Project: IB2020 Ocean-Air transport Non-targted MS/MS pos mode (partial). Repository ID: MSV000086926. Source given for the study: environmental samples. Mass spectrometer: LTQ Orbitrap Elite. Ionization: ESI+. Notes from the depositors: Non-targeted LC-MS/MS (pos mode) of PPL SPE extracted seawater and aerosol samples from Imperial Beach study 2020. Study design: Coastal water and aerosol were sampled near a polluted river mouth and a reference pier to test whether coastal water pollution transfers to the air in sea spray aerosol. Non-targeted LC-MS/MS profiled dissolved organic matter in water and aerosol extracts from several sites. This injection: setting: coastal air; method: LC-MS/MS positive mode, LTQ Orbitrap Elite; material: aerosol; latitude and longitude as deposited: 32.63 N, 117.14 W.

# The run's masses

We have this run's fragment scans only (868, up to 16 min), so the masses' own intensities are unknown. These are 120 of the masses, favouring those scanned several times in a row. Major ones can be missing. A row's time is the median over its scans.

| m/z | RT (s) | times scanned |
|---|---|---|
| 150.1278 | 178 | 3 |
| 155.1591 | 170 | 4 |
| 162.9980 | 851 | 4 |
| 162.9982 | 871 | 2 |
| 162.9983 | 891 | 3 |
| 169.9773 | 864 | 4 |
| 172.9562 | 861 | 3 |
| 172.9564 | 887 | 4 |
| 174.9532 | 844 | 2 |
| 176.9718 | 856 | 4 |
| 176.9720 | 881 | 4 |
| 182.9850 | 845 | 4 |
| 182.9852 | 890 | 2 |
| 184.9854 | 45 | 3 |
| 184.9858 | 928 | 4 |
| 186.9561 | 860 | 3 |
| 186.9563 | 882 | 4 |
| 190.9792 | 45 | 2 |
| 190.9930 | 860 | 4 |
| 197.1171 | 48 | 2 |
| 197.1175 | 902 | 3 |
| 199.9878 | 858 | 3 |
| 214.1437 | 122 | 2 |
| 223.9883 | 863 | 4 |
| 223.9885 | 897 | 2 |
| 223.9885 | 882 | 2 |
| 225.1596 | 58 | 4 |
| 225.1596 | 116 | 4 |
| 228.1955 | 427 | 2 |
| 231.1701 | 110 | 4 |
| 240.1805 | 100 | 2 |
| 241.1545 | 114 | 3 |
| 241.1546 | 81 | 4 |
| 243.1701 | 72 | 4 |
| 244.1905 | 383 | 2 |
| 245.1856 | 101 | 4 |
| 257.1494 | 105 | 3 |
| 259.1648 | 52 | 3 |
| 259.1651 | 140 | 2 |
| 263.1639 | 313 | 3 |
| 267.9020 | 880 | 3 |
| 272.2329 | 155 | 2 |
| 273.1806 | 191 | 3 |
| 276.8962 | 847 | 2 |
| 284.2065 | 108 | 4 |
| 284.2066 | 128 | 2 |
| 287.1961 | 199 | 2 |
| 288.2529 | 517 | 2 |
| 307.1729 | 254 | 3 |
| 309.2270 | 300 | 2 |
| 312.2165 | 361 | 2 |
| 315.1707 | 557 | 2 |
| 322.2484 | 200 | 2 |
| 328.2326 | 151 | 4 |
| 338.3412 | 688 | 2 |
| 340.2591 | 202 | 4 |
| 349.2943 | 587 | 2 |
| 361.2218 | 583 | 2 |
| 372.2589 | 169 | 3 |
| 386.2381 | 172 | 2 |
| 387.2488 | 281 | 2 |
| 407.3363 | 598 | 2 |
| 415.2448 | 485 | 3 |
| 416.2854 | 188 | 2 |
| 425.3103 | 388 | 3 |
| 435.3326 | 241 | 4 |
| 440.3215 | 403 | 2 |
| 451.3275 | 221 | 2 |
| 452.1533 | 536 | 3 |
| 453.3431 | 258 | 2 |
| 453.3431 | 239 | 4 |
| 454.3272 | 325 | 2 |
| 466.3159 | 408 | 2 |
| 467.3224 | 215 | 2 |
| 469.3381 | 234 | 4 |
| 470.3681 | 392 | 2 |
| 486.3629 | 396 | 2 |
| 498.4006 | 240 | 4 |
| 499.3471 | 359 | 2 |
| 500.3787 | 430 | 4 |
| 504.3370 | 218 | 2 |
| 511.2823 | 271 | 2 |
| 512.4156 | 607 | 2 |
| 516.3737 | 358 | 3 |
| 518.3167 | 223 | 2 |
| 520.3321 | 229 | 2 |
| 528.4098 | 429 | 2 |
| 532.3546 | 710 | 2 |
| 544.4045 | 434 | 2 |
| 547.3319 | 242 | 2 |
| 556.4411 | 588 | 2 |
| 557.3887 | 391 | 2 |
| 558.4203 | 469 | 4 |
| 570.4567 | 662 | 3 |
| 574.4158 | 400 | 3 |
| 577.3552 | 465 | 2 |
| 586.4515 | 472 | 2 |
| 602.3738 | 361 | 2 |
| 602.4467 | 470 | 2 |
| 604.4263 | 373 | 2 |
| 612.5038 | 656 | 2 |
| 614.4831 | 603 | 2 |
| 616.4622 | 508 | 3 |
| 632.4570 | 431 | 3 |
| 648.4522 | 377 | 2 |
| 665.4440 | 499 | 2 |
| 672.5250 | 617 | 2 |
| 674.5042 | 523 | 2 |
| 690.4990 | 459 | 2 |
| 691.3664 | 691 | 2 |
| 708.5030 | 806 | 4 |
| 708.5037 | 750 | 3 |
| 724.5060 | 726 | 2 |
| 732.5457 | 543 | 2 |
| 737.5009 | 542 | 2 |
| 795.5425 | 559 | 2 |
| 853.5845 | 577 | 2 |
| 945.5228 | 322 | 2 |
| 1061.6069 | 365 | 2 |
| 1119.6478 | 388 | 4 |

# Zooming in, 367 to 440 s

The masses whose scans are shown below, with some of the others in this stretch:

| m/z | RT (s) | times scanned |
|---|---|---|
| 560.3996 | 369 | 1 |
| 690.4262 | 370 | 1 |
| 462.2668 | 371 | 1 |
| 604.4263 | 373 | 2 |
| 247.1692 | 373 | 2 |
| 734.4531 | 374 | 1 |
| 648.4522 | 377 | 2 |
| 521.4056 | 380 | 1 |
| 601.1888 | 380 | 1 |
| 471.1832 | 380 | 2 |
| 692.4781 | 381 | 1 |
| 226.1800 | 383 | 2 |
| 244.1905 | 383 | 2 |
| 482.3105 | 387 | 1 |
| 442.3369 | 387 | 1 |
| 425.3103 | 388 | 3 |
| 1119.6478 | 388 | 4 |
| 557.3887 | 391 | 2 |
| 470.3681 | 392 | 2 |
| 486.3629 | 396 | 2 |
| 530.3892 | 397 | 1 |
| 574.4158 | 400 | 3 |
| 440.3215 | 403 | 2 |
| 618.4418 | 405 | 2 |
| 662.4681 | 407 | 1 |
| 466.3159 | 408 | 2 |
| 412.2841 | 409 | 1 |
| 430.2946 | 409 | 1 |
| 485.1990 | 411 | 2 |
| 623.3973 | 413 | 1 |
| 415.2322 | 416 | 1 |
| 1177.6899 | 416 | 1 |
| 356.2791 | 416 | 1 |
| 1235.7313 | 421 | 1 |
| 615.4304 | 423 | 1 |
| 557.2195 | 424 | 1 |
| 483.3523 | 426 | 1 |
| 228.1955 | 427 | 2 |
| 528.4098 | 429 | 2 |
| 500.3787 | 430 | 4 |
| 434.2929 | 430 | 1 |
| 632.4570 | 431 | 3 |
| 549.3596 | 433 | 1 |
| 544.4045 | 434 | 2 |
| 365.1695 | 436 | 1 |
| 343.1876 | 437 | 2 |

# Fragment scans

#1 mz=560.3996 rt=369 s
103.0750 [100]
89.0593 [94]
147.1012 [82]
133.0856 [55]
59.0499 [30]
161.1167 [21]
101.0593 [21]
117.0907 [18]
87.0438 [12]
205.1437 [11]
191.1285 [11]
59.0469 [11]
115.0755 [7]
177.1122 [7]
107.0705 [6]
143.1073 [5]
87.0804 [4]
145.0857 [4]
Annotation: C26H58NO11+; most likely C26H54O11 as [M+NH4]+. No structure assigned. Estimated probability 0.96. Likely class: Organooxygen compounds.
Fragment ions:
  59.0499 C3H7O+
  87.0438 C4H7O2+
  87.0804 C5H11O+
  89.0593 C4H9O2+
  101.0593 C5H9O2+
  103.0750 C5H11O2+
  107.0705 C4H11O3+
  115.0755 C6H11O2+
  117.0907 C6H13O2+
  133.0856 C6H13O3+
  143.1073 C8H15O2+
  145.0857 C7H13O3+
  147.1012 C7H15O3+
  161.1167 C8H17O3+
  177.1122 C8H17O4+
  205.1437 C10H21O4+

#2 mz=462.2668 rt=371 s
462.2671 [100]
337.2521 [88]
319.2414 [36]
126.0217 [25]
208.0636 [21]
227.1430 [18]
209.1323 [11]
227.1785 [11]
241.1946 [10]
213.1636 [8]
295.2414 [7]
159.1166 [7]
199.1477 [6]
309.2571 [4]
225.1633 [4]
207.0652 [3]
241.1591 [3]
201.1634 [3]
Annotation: Best ion formula, uncertain: C26H40NO4S+. Estimated probability 0.64.
Fragment ions:
  126.0217 C2H8NO3S+
  159.1166 C12H15+
  199.1477 C15H19+
  208.0636 C7H14NO4S+
  209.1323 C16H17+
  213.1636 C16H21+
  225.1633 C17H21+
  227.1430 C16H19O+
  227.1785 C17H23+
  241.1946 C18H25+
  295.2414 C22H31+
  309.2571 C23H33+
  319.2414 C24H31+
  337.2521 C24H33O+
  462.2671 precursor

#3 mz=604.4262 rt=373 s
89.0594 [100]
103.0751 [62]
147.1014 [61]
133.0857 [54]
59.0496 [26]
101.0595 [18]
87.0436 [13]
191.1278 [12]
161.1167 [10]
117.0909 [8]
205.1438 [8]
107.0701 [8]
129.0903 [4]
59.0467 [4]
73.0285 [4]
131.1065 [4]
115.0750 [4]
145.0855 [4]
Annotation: C28H62NO12+; most likely C28H58O12 as [M+NH4]+. No structure assigned. Estimated probability 0.93. Likely class: Organooxygen compounds.
Fragment ions:
  59.0496 C3H7O+
  73.0285 C3H5O2+
  87.0436 C4H7O2+
  89.0594 C4H9O2+
  101.0595 C5H9O2+
  103.0751 C5H11O2+
  107.0701 C4H11O3+
  115.0750 C6H11O2+
  117.0909 C6H13O2+
  129.0903 C7H13O2+
  131.1065 C7H15O2+
  133.0857 C6H13O3+
  147.1014 C7H15O3+
  161.1167 C8H17O3+
  191.1278 C9H19O4+
  205.1438 C10H21O4+

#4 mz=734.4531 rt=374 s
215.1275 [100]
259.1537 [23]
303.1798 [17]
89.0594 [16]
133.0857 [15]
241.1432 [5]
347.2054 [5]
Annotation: C33H68NO16+; most likely C33H64O16 as [M+NH4]+. No structure assigned. Estimated probability 0.87.
Fragment ions:
  89.0594 C4H9O2+
  133.0857 C6H13O3+
  215.1275 C11H19O4+
  241.1432 C13H21O4+
  259.1537 C13H23O5+
  303.1798 C15H27O6+
  347.2054 C17H31O7+

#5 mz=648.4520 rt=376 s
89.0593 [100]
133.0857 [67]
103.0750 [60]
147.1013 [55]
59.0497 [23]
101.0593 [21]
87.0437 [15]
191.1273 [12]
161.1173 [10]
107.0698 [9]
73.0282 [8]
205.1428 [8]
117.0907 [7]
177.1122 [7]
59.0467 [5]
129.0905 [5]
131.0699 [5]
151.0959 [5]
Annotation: C30H66NO13+; most likely C30H62O13 as [M+NH4]+. No structure assigned. Estimated probability 0.86.
Fragment ions:
  59.0497 C3H7O+
  73.0282 C3H5O2+
  87.0437 C4H7O2+
  89.0593 C4H9O2+
  101.0593 C5H9O2+
  103.0750 C5H11O2+
  107.0698 C4H11O3+
  117.0907 C6H13O2+
  129.0905 C7H13O2+
  131.0699 C6H11O3+
  133.0857 C6H13O3+
  147.1013 C7H15O3+
  151.0959 C6H15O4+
  161.1173 C8H17O3+
  177.1122 C8H17O4+
  191.1273 C9H19O4+
  205.1428 C10H21O4+

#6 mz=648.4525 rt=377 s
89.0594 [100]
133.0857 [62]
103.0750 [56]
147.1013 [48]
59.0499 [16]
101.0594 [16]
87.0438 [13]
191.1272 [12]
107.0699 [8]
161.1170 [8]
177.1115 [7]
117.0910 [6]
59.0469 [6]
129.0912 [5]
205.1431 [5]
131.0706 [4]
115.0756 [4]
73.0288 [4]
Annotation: C30H66NO13+; most likely C30H62O13 as [M+NH4]+. No structure assigned. Estimated probability 0.87. Likely class: Organooxygen compounds.
Fragment ions:
  59.0499 C3H7O+
  87.0438 C4H7O2+
  89.0594 C4H9O2+
  101.0594 C5H9O2+
  103.0750 C5H11O2+
  107.0699 C4H11O3+
  117.0910 C6H13O2+
  129.0912 C7H13O2+
  131.0706 C6H11O3+
  133.0857 C6H13O3+
  147.1013 C7H15O3+
  161.1170 C8H17O3+
  177.1115 C8H17O4+
  191.1272 C9H19O4+
  205.1431 C10H21O4+

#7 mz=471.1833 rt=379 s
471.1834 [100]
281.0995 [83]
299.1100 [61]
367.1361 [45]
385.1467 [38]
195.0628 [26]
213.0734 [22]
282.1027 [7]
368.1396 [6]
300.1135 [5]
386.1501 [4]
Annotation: Likely CC(O)CC(=O)OC(C)CC(=O)OC(C)CC(=O)OC(C)CC(=O)OC(C)CC(=O)O (C20H32O11, [M+Na]+). Estimated probability 0.78. Likely class: Carboxylic acids and derivatives.
Fragment ions:
  195.0628 C8H12NaO4+
  213.0734 C8H14NaO5+
  281.0995 C12H18NaO6+
  299.1100 C12H20NaO7+
  367.1361 C16H24NaO8+
  385.1467 C16H26NaO9+
  471.1834 precursor
Chance of each structure for C20H32O11 [M+Na]+:
  CC(O)CC(=O)OC(C)CC(=O)OC(C)CC(=O)OC(C)CC(=O)OC(C)CC(=O)O, p=0.78
  other, p=0.22

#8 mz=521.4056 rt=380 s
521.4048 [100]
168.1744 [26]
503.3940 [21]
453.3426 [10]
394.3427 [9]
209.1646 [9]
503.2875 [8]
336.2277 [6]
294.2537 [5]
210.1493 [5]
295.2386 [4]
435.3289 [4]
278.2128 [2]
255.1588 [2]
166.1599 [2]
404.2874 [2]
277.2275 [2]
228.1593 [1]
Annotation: C29H53N4O4+; most likely C29H52N4O4 as [M+H]+. No structure assigned. Estimated probability 0.80.
Fragment ions:
  168.1744 C11H22N+
  209.1646 C12H21N2O+
  228.1593 C12H22NO3+
  277.2275 C17H29N2O+
  294.2537 C17H32N3O+
  336.2277 C18H30N3O3+
  394.3427 C23H44N3O2+
  453.3426 C24H45N4O4+
  503.3940 C29H51N4O3+
  521.4048 precursor

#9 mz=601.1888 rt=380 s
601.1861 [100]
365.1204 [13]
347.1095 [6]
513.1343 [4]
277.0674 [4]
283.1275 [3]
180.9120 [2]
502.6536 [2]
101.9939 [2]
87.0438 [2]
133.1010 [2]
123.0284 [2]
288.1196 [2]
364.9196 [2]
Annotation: Tentatively O=C(OCCOCCO)c1ccccc1C(=O)OCCOCCOC(=O)c1ccccc1C(=O)OCCOCCO (C28H34O13, [M+Na]+). Estimated probability 0.66. Likely class: Carboxylic acids and derivatives.
Fragment ions:
  87.0438 C4H7O2+
  123.0284 C3H7O5+
  133.1010 C10H13+
  277.0674 C12H14NaO6+
  288.1196 C13H20O7+•
  347.1095 C16H20NaO7+
  365.1204 C16H22NaO8+
  513.1343 C24H26NaO11+
  601.1861 precursor
Chance of each structure for C28H34O13 [M+Na]+:
  O=C(OCCOCCO)c1ccccc1C(=O)OCCOCCOC(=O)c1ccccc1C(=O)OCCOCCO, p=0.66
  other, p=0.34

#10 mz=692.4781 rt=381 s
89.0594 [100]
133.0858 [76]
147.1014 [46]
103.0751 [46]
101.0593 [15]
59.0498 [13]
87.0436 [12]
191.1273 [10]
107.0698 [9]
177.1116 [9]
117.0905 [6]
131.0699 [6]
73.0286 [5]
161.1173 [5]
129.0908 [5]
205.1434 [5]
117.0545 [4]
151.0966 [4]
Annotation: C32H70NO14+; most likely C32H66O14 as [M+NH4]+. No structure assigned. Estimated probability 0.81. Likely class: Organooxygen compounds.
Fragment ions:
  59.0498 C3H7O+
  73.0286 C3H5O2+
  87.0436 C4H7O2+
  89.0594 C4H9O2+
  101.0593 C5H9O2+
  103.0751 C5H11O2+
  107.0698 C4H11O3+
  117.0905 C6H13O2+
  129.0908 C7H13O2+
  131.0699 C6H11O3+
  133.0858 C6H13O3+
  147.1014 C7H15O3+
  161.1173 C8H17O3+
  177.1116 C8H17O4+
  191.1273 C9H19O4+
  205.1434 C10H21O4+

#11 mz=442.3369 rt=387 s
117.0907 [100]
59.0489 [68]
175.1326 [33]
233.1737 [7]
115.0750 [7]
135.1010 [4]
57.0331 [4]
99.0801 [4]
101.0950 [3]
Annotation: Likely PPG (7), CC(O)COC(C)COC(C)COC(C)COC(C)COC(C)COC(C)CO (C21H44O8, [M+NH4]+). Estimated probability 0.86. Likely class: Organooxygen compounds.
Fragment ions:
  59.0489 C3H7O+
  115.0750 C6H11O2+
  117.0907 C6H13O2+
  135.1010 C6H15O3+
  175.1326 C9H19O3+
  233.1737 C12H25O4+
Chance of each structure for C21H44O8 [M+NH4]+:
  PPG (7), CC(O)COC(C)COC(C)COC(C)COC(C)COC(C)COC(C)CO, p=0.86
  CC(O)COCC(C)OCC(C)OCC(C)OCC(C)OCC(C)OCC(C)O, p=0.03
  other, p=0.11

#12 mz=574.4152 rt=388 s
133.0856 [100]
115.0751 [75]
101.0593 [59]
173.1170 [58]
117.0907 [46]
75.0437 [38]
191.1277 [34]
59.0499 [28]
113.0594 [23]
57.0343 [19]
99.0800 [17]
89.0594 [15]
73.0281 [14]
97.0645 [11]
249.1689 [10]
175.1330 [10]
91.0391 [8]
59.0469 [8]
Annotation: C27H60NO11+; most likely C27H56O11 as [M+NH4]+. No structure assigned. Estimated probability 0.96.
Fragment ions:
  57.0343 C3H5O+
  59.0499 C3H7O+
  73.0281 C3H5O2+
  75.0437 C3H7O2+
  89.0594 C4H9O2+
  91.0391 C3H7O3+
  97.0645 C6H9O+
  99.0800 C6H11O+
  101.0593 C5H9O2+
  113.0594 C6H9O2+
  115.0751 C6H11O2+
  117.0907 C6H13O2+
  133.0856 C6H13O3+
  173.1170 C9H17O3+
  175.1330 C9H19O3+
  191.1277 C9H19O4+
  249.1689 C12H25O5+

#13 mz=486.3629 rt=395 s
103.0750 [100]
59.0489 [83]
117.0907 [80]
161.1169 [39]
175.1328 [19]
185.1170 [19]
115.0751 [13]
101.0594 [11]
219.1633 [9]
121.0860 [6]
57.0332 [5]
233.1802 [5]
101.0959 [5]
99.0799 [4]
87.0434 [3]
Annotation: C23H52NO9+; most likely C23H48O9 as [M+NH4]+. No structure assigned. Estimated probability 0.95. Likely class: Organooxygen compounds.
Fragment ions:
  57.0332 C3H5O+
  59.0489 C3H7O+
  101.0594 C5H9O2+
  101.0959 C6H13O+
  103.0750 C5H11O2+
  115.0751 C6H11O2+
  117.0907 C6H13O2+
  121.0860 C5H13O3+
  161.1169 C8H17O3+
  175.1328 C9H19O3+
  185.1170 C10H17O3+

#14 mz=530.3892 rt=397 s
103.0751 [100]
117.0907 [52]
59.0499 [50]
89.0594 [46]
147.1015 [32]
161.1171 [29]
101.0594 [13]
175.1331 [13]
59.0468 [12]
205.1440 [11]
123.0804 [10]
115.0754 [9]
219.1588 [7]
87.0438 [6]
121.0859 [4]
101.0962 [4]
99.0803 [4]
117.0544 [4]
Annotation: C25H56NO10+; most likely C25H52O10 as [M+NH4]+. No structure assigned. Estimated probability 0.96. Likely class: Organooxygen compounds.
Fragment ions:
  59.0499 C3H7O+
  87.0438 C4H7O2+
  89.0594 C4H9O2+
  101.0594 C5H9O2+
  103.0751 C5H11O2+
  115.0754 C6H11O2+
  117.0907 C6H13O2+
  121.0859 C5H13O3+
  123.0804 C8H11O+
  147.1015 C7H15O3+
  161.1171 C8H17O3+
  175.1331 C9H19O3+
  219.1588 C11H23O4+
Chance of each structure for C25H52O10 [M+NH4]+:
  CC(CO)OCC(C)OCC(C)OCC(C)OCC(C)OCC(C)OCC(C)OCCOCCO (in silico), p=0.13
  other, p=0.87

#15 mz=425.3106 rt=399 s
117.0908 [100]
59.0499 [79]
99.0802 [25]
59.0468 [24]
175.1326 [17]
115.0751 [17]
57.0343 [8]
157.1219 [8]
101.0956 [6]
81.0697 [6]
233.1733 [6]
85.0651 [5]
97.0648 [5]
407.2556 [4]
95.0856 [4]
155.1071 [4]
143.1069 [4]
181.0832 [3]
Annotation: Elutes with scan 11, and together they fit one molecule, C21H44O8, as [M+NH4]+ there and [M+H]+ here. Tentatively PPG (7), CC(O)COC(C)COC(C)COC(C)COC(C)COC(C)COC(C)CO (C21H44O8, [M+H]+). Estimated probability 0.66. Likely class: Organooxygen compounds.
Fragment ions:
  59.0499 C3H7O+
  81.0697 C6H9+
  85.0651 C5H9O+
  97.0648 C6H9O+
  99.0802 C6H11O+
  101.0956 C6H13O+
  115.0751 C6H11O2+
  117.0908 C6H13O2+
  157.1219 C9H17O2+
  175.1326 C9H19O3+
  233.1733 C12H25O4+
Chance of each structure for C21H44O8 [M+H]+:
  PPG (7), CC(O)COC(C)COC(C)COC(C)COC(C)COC(C)COC(C)CO, p=0.66
  other, p=0.34

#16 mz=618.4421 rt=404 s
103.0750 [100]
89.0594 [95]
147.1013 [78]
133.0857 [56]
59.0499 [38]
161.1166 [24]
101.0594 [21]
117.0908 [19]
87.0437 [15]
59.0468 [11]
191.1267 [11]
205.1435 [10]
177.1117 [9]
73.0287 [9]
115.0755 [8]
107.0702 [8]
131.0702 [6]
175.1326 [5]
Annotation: C29H64NO12+; most likely C29H60O12 as [M+NH4]+. No structure assigned. Estimated probability 0.79.
Fragment ions:
  59.0499 C3H7O+
  73.0287 C3H5O2+
  87.0437 C4H7O2+
  89.0594 C4H9O2+
  101.0594 C5H9O2+
  103.0750 C5H11O2+
  107.0702 C4H11O3+
  115.0755 C6H11O2+
  117.0908 C6H13O2+
  131.0702 C6H11O3+
  133.0857 C6H13O3+
  147.1013 C7H15O3+
  161.1166 C8H17O3+
  175.1326 C9H19O3+
  177.1117 C8H17O4+
  191.1267 C9H19O4+
  205.1435 C10H21O4+

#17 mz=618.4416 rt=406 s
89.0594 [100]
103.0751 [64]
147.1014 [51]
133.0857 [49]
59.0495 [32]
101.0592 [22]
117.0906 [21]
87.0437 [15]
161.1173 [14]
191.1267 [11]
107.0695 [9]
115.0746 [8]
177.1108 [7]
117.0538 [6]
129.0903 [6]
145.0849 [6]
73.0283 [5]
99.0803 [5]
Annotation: C29H64NO12+; most likely C29H60O12 as [M+NH4]+. No structure assigned. Estimated probability 0.94. Likely class: Organooxygen compounds.
Fragment ions:
  59.0495 C3H7O+
  73.0283 C3H5O2+
  87.0437 C4H7O2+
  89.0594 C4H9O2+
  99.0803 C6H11O+
  101.0592 C5H9O2+
  103.0751 C5H11O2+
  107.0695 C4H11O3+
  115.0746 C6H11O2+
  117.0538 C5H9O3+
  117.0906 C6H13O2+
  129.0903 C7H13O2+
  133.0857 C6H13O3+
  145.0849 C7H13O3+
  147.1014 C7H15O3+
  161.1173 C8H17O3+
  177.1108 C8H17O4+
  191.1267 C9H19O4+

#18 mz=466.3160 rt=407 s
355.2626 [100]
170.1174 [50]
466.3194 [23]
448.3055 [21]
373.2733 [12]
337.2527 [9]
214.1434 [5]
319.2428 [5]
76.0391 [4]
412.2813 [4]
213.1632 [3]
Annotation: The ion is C26H44NO6+. Estimated probability 1.00. Likely class: Steroids and steroid derivatives.
Fragment ions:
  76.0391 C2H6NO2+
  170.1174 C9H16NO2+
  214.1434 C11H20NO3+
  337.2527 C24H33O+
  355.2626 C24H35O2+
  373.2733 C24H37O3+
  448.3055 C26H42NO5+
  466.3194 precursor

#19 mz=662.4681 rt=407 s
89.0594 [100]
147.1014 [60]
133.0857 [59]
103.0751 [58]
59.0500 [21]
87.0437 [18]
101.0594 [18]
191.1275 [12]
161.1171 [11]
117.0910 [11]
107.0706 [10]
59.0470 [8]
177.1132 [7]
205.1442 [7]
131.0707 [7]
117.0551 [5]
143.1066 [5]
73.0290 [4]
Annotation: C31H68NO13+; most likely C31H64O13 as [M+NH4]+. No structure assigned. Estimated probability 0.80. Likely class: Organooxygen compounds.
Fragment ions:
  73.0290 C3H5O2+
  87.0437 C4H7O2+
  89.0594 C4H9O2+
  101.0594 C5H9O2+
  103.0751 C5H11O2+
  107.0706 C4H11O3+
  117.0551 C5H9O3+
  117.0910 C6H13O2+
  131.0707 C6H11O3+
  133.0857 C6H13O3+
  143.1066 C8H15O2+
  147.1014 C7H15O3+
  161.1171 C8H17O3+
  191.1275 C9H19O4+

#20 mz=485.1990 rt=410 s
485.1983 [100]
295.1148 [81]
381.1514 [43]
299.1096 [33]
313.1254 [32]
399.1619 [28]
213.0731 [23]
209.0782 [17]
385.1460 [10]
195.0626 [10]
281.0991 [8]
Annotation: C21H34NaO11+; most likely C21H34O11 as [M+Na]+. No structure assigned. Estimated probability 1.00. Likely class: Carboxylic acids and derivatives.
Fragment ions:
  195.0626 C8H12NaO4+
  209.0782 C9H14NaO4+
  213.0731 C8H14NaO5+
  281.0991 C12H18NaO6+
  295.1148 C13H20NaO6+
  299.1096 C12H20NaO7+
  313.1254 C13H22NaO7+
  381.1514 C17H26NaO8+
  385.1460 C16H26NaO9+
  399.1619 C17H28NaO9+
  485.1983 precursor
Chance of each structure for C21H34O11 [M+Na]+:
  COC(=O)CC(C)OC(=O)CC(C)OC(=O)CC(C)OC(=O)CC(C)OC(=O)CC(C)O (in silico), p=0.20
  other, p=0.80

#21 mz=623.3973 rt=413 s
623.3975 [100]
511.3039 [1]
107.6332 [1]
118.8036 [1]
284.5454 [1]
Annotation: Best ion formula, uncertain: C29H60NaO12+. Another ion of the same compound would help confirm this.

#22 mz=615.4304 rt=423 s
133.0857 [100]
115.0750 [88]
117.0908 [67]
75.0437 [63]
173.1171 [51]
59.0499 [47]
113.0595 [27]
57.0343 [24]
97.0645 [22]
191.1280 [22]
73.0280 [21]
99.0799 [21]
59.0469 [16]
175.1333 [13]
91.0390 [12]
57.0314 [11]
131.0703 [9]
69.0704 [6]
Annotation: C30H63O12+; most likely C30H62O12 as [M+H]+. No structure assigned. Estimated probability 0.88.
Fragment ions:
  57.0343 C3H5O+
  59.0499 C3H7O+
  69.0704 C5H9+
  73.0280 C3H5O2+
  75.0437 C3H7O2+
  91.0390 C3H7O3+
  97.0645 C6H9O+
  99.0799 C6H11O+
  113.0595 C6H9O2+
  115.0750 C6H11O2+
  117.0908 C6H13O2+
  131.0703 C6H11O3+
  133.0857 C6H13O3+
  173.1171 C9H17O3+
  175.1333 C9H19O3+
  191.1280 C9H19O4+
Chance of each structure for C30H62O12 [M+H]+:
  CC(O)COC(C)COC(C)COCC(COCC(C)OCC(C)OCC(C)O)OCC(C)OCC(C)OCC(C)O, p=0.07
  CC(CO)OCC(C)OCC(C)OCC(C)OCC(C)OCC(C)OCC(C)OCC(C)OCC(C)OCC(O)CO (in silico), p=0.05
  COCCOCC(O)COC(C)COC(C)COC(C)COC(C)COC(C)COC(C)COC(C)COC(C)CO, p=0.04
  CC(O)COC(C)COC(C)COC(COCC(C)OCC(C)OC(C)CO)COCC(C)OCC(C)OC(C)CO, p=0.03
  other, p=0.81

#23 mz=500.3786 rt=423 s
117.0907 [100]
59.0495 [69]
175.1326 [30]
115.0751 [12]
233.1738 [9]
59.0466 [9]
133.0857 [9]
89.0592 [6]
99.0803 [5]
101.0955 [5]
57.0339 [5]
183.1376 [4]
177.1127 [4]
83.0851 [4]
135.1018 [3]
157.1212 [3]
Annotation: Likely PPG (8), CC(O)COC(C)COC(C)COC(C)COC(C)COC(C)COC(C)COC(C)CO (C24H50O9, [M+NH4]+). Estimated probability 0.84. Likely class: Organooxygen compounds.
Fragment ions:
  57.0339 C3H5O+
  59.0495 C3H7O+
  89.0592 C4H9O2+ (piece *COC(C)CO)
  99.0803 C6H11O+
  101.0955 C6H13O+
  115.0751 C6H11O2+
  117.0907 C6H13O2+
  133.0857 C6H13O3+
  175.1326 C9H19O3+
  183.1376 C11H19O2+
  233.1738 C12H25O4+
Chance of each structure for C24H50O9 [M+NH4]+:
  PPG (8), CC(O)COC(C)COC(C)COC(C)COC(C)COC(C)COC(C)COC(C)CO, p=0.84
  other, p=0.16

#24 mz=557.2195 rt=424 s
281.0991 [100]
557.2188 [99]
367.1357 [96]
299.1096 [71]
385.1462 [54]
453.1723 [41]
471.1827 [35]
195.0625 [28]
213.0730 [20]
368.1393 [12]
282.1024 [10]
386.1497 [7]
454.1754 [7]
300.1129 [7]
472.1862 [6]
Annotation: Likely CC(O)CC(=O)OC(C)CC(=O)OC(C)CC(=O)OC(C)CC(=O)OC(C)CC(=O)OC(C)CC(=O)O (C24H38O13, [M+Na]+). Estimated probability 0.79. Likely class: Carboxylic acids and derivatives.
Fragment ions:
  195.0625 C8H12NaO4+
  213.0730 C8H14NaO5+
  281.0991 C12H18NaO6+
  299.1096 C12H20NaO7+
  367.1357 C16H24NaO8+
  385.1462 C16H26NaO9+
  453.1723 C20H30NaO10+
  471.1827 C20H32NaO11+
  557.2188 precursor
Chance of each structure for C24H38O13 [M+Na]+:
  CC(O)CC(=O)OC(C)CC(=O)OC(C)CC(=O)OC(C)CC(=O)OC(C)CC(=O)OC(C)CC(=O)O, p=0.79
  other, p=0.21

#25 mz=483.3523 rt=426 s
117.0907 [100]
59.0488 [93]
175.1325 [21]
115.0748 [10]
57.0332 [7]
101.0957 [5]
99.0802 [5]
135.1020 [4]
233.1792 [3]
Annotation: Elutes with scan 23, and the two masses fit one molecule, C24H50O9, as [M+NH4]+ there and [M+H]+ here. Putatively PPG (8) (C24H50O9, [M+H]+): CC(O)COC(C)COC(C)COC(C)COC(C)COC(C)COC(C)COC(C)CO. Compound class: Organic oxygen compounds > Organooxygen compounds.
Fragment ions:
  57.0332 C3H5O+
  59.0488 C3H7O+
  99.0802 C6H11O+
  101.0957 C6H13O+
  115.0748 C6H11O2+
  117.0907 C6H13O2+
  175.1325 C9H19O3+

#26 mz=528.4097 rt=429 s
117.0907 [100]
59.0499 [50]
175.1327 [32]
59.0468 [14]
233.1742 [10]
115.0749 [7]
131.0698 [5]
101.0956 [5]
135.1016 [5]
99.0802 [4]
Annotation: C26H58NO9+; most likely C26H54O9 as [M+NH4]+. No structure assigned. Estimated probability 0.95. Likely class: Organooxygen compounds.
Fragment ions:
  59.0499 C3H7O+
  99.0802 C6H11O+
  101.0956 C6H13O+
  115.0749 C6H11O2+
  117.0907 C6H13O2+
  131.0698 C6H11O3+
  135.1016 C6H15O3+
  175.1327 C9H19O3+
  233.1742 C12H25O4+
Chance of each structure for C26H54O9 [M+NH4]+:
  CCOC(C)COC(C)COC(C)COC(C)COC(C)COC(C)COC(C)COC(C)CO, p=0.39
  CCOCC(C)OCC(C)OCC(C)OCC(C)OCC(C)OCC(C)OCC(C)OCC(C)O, p=0.30
  other, p=0.31

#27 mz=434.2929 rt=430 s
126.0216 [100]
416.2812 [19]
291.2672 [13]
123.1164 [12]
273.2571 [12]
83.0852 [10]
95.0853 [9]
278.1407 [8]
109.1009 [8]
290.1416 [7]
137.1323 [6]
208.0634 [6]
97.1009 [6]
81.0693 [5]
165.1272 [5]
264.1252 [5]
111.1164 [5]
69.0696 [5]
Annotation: Tentatively the lipid FA 20:1;O amide of taurine (C22H43NO5S, [M+H]+). Estimated probability 0.67.
Fragment ions:
  69.0696 C5H9+
  81.0693 C6H9+
  83.0852 C6H11+
  95.0853 C7H11+
  97.1009 C7H13+
  109.1009 C8H13+
  111.1164 C8H15+
  123.1164 C9H15+
  126.0216 C2H8NO3S+
  137.1323 C10H17+
  165.1272 C11H17O+
  208.0634 C7H14NO4S+
  264.1252 C11H22NO4S+
  273.2571 C20H33+
  278.1407 C12H24NO4S+
  290.1416 C13H24NO4S+
  291.2672 C20H35O+
  416.2812 C22H42NO4S+

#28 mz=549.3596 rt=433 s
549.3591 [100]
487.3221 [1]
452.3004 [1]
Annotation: C26H54NaO10+; most likely C26H54O10 as [M+Na]+. No structure assigned. Estimated probability 0.92. Likely class: Organooxygen compounds. Another ion of the same compound would help confirm this.
Fragment ions:
  487.3221 C24H48NaO8+
  549.3591 precursor

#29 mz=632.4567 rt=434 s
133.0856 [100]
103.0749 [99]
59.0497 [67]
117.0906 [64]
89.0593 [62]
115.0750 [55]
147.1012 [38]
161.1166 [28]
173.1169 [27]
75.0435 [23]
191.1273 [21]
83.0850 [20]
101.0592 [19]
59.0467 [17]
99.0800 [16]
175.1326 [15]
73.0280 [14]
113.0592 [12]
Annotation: C30H66NO12+; most likely C30H62O12 as [M+NH4]+. No structure assigned. Estimated probability 0.95.
Fragment ions:
  59.0497 C3H7O+
  73.0280 C3H5O2+
  75.0435 C3H7O2+
  83.0850 C6H11+
  89.0593 C4H9O2+
  99.0800 C6H11O+
  101.0592 C5H9O2+
  103.0749 C5H11O2+
  113.0592 C6H9O2+
  115.0750 C6H11O2+
  117.0906 C6H13O2+
  133.0856 C6H13O3+
  147.1012 C7H15O3+
  161.1166 C8H17O3+
  173.1169 C9H17O3+
  175.1326 C9H19O3+
  191.1273 C9H19O4+

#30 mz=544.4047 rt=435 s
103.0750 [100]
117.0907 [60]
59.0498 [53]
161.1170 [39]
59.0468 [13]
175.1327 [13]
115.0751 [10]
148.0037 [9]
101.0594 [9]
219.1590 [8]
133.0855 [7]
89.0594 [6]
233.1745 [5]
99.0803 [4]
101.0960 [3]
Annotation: Elutes with scan 28, and together they fit one molecule, C26H54O10, as [M+Na]+ there and [M+NH4]+ here. So this ion is probably C26H58NO10+.
Fragment ions:
  59.0498 C3H7O+
  89.0594 C4H9O2+
  99.0803 C6H11O+
  101.0594 C5H9O2+
  103.0750 C5H11O2+
  115.0751 C6H11O2+
  117.0907 C6H13O2+
  133.0855 C6H13O3+
  161.1170 C8H17O3+
  175.1327 C9H19O3+
  219.1590 C11H23O4+
  233.1745 C12H25O4+

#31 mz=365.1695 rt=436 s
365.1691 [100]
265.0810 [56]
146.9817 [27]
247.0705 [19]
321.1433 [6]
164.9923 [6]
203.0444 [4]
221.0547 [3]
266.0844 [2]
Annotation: Likely bis(2-butoxyethyl) 2-hydroxyethyl phosphate, CCCCOCCOP(=O)(OCCO)OCCOCCCC (C14H31O7P, [M+Na]+). Estimated probability 0.74.
Fragment ions:
  146.9817 C2H5NaO4P+
  164.9923 C2H7NaO5P+
  203.0444 C6H13NaO4P+
  221.0547 C6H15NaO5P+
  247.0705 C8H17NaO5P+
  265.0810 C8H19NaO6P+
  321.1433 C12H27NaO6P+
  365.1691 precursor
Chance of each structure for C14H31O7P [M+Na]+:
  bis(2-butoxyethyl) 2-hydroxyethyl phosphate, CCCCOCCOP(=O)(OCCO)OCCOCCCC, p=0.74
  other, p=0.26

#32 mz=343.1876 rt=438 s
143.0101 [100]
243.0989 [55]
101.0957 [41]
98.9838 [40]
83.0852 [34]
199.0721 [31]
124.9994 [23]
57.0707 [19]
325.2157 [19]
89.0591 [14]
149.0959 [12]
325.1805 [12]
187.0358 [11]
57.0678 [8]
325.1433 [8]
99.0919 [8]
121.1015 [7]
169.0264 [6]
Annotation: Comes out with scan 31, and the two masses fit one molecule, C14H31O7P, as [M+Na]+ there and [M+H]+ here. Tentatively bis(2-butoxyethyl) 2-hydroxyethyl phosphate, CCCCOCCOP(=O)(OCCO)OCCOCCCC (C14H31O7P, [M+H]+). Estimated probability 0.59. Likely class: Organic phosphoric acids and derivatives.
Fragment ions:
  57.0707 C4H9+
  83.0852 C6H11+
  89.0591 C4H9O2+
  98.9838 H4O4P+
  101.0957 C6H13O+
  121.1015 C9H13+
  124.9994 C2H6O4P+
  143.0101 C2H8O5P+
  149.0959 C10H13O+
  169.0264 C4H10O5P+
  187.0358 C4H12O6P+
  199.0721 C6H16O5P+
  243.0989 C8H20O6P+
Chance of each structure for C14H31O7P [M+H]+:
  bis(2-butoxyethyl) 2-hydroxyethyl phosphate, CCCCOCCOP(=O)(OCCO)OCCOCCCC, p=0.59
  CCCCOCCOCCOP(=O)(O)OCCOCCCC (in silico), p=0.05
  other, p=0.36

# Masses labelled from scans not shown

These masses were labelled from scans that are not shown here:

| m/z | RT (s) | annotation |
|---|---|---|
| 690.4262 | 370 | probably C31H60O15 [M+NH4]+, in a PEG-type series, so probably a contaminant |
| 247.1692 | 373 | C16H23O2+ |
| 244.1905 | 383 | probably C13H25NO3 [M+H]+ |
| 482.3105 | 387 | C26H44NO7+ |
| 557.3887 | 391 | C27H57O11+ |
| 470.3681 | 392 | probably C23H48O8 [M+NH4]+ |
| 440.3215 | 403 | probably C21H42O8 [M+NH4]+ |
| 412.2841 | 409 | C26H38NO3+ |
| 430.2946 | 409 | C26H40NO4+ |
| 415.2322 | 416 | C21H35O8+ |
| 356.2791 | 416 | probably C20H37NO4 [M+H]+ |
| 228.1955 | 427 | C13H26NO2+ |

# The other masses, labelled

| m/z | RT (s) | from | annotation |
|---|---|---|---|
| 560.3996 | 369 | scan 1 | probably C26H54O11 [M+NH4]+, in a PEG-type series, so probably a contaminant |
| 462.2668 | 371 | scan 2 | tentatively C26H40NO4S+ |
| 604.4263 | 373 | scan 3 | probably C28H58O12 [M+NH4]+, in a PEG-type series, so probably a contaminant |
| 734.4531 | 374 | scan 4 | probably C33H64O16 [M+NH4]+, in a PEG-type series, so probably a contaminant |
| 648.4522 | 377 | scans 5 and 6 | probably C30H62O13 [M+NH4]+, in a PEG-type series, so probably a contaminant |
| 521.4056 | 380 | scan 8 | probably C29H52N4O4 [M+H]+ |
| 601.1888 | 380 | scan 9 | tentatively O=C(OCCOCCO)c1ccccc1C(=O)OCCOCCOC(=O)c1ccccc1C(=O)OCCOCCO, C28H34O13 [M+Na]+, usually a lab contaminant |
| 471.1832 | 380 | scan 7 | likely CC(O)CC(=O)OC(C)CC(=O)OC(C)CC(=O)OC(C)CC(=O)OC(C)CC(=O)O, C20H32O11 [M+Na]+ |
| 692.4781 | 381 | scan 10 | probably C32H66O14 [M+NH4]+, in a PEG-type series, so probably a contaminant |
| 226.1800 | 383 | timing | probably [M+H-H2O]+ of the molecule that gives 244.1905 (C13H25NO3) |
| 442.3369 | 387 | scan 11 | likely PPG (7), C21H44O8 [M+NH4]+, usually a lab contaminant |
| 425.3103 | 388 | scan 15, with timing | probably [M+H]+ of the molecule that gives 442.3369 (likely PPG (7)), usually a lab contaminant |
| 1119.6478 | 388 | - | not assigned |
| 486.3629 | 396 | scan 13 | probably C23H48O9 [M+NH4]+, in a PEG-type series, so probably a contaminant |
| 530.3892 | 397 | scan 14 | probably C25H52O10 [M+NH4]+, in a PEG-type series, so probably a contaminant |
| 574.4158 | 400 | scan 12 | probably C27H56O11 [M+NH4]+, in a PEG-type series, so probably a contaminant |
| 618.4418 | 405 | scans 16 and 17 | probably C29H60O12 [M+NH4]+, in a PEG-type series, so probably a contaminant |
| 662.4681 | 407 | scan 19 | probably C31H64O13 [M+NH4]+, in a PEG-type series, so probably a contaminant |
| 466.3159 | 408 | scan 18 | C26H44NO6+ |
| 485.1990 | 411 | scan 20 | probably C21H34O11 [M+Na]+ |
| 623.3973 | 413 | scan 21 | tentatively C29H60NaO12+ |
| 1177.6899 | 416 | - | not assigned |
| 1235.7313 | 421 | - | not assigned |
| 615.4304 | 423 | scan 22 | probably C30H62O12 [M+H]+ |
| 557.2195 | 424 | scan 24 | likely CC(O)CC(=O)OC(C)CC(=O)OC(C)CC(=O)OC(C)CC(=O)OC(C)CC(=O)OC(C)CC(=O)O, C24H38O13 [M+Na]+, usually a lab contaminant |
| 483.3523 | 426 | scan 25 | putatively PPG (8), C24H50O9 [M+H]+, usually a lab contaminant |
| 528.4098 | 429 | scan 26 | probably C26H54O9 [M+NH4]+ |
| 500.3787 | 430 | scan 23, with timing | probably [M+NH4]+ of the molecule that gives 483.3523 (putatively PPG (8)), usually a lab contaminant |
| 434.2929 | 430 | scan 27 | tentatively FA 20:1;O amide of taurine, C22H43NO5S [M+H]+ |
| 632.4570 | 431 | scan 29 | probably C30H62O12 [M+NH4]+ |
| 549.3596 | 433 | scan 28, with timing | probably [M+Na]+ of the molecule that gives 544.4045 (C26H54O10) |
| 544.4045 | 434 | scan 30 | probably C26H54O10 [M+NH4]+ |
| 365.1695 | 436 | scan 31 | likely bis(2-butoxyethyl) 2-hydroxyethyl phosphate, C14H31O7P [M+Na]+, usually a lab contaminant |
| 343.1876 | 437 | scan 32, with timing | probably [M+H]+ of the molecule that gives 365.1695 (likely bis(2-butoxyethyl) 2-hydroxyethyl phosphate), usually a lab contaminant |

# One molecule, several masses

- At 383 s, 2 masses probably come from one molecule, C13H25NO3: 244.1905 [M+H]+ and 226.1800 [M+H-H2O]+.
- At 387 s, 2 masses probably come from one molecule, likely PPG (7) (C21H44O8), usually a lab contaminant: 442.3369 [M+NH4]+ and 425.3103 [M+H]+.
- At 426 s, 2 masses probably come from one molecule, putatively PPG (8) (C24H50O9), usually a lab contaminant: 483.3523 [M+H]+ and 500.3787 [M+NH4]+.
- At 434 s, 2 masses probably come from one molecule, C26H54O10: 544.4045 [M+NH4]+ and 549.3596 [M+Na]+.
- At 436 s, 2 masses probably come from one molecule, likely bis(2-butoxyethyl) 2-hydroxyethyl phosphate (C14H31O7P), usually a lab contaminant: 365.1695 [M+Na]+ and 343.1876 [M+H]+.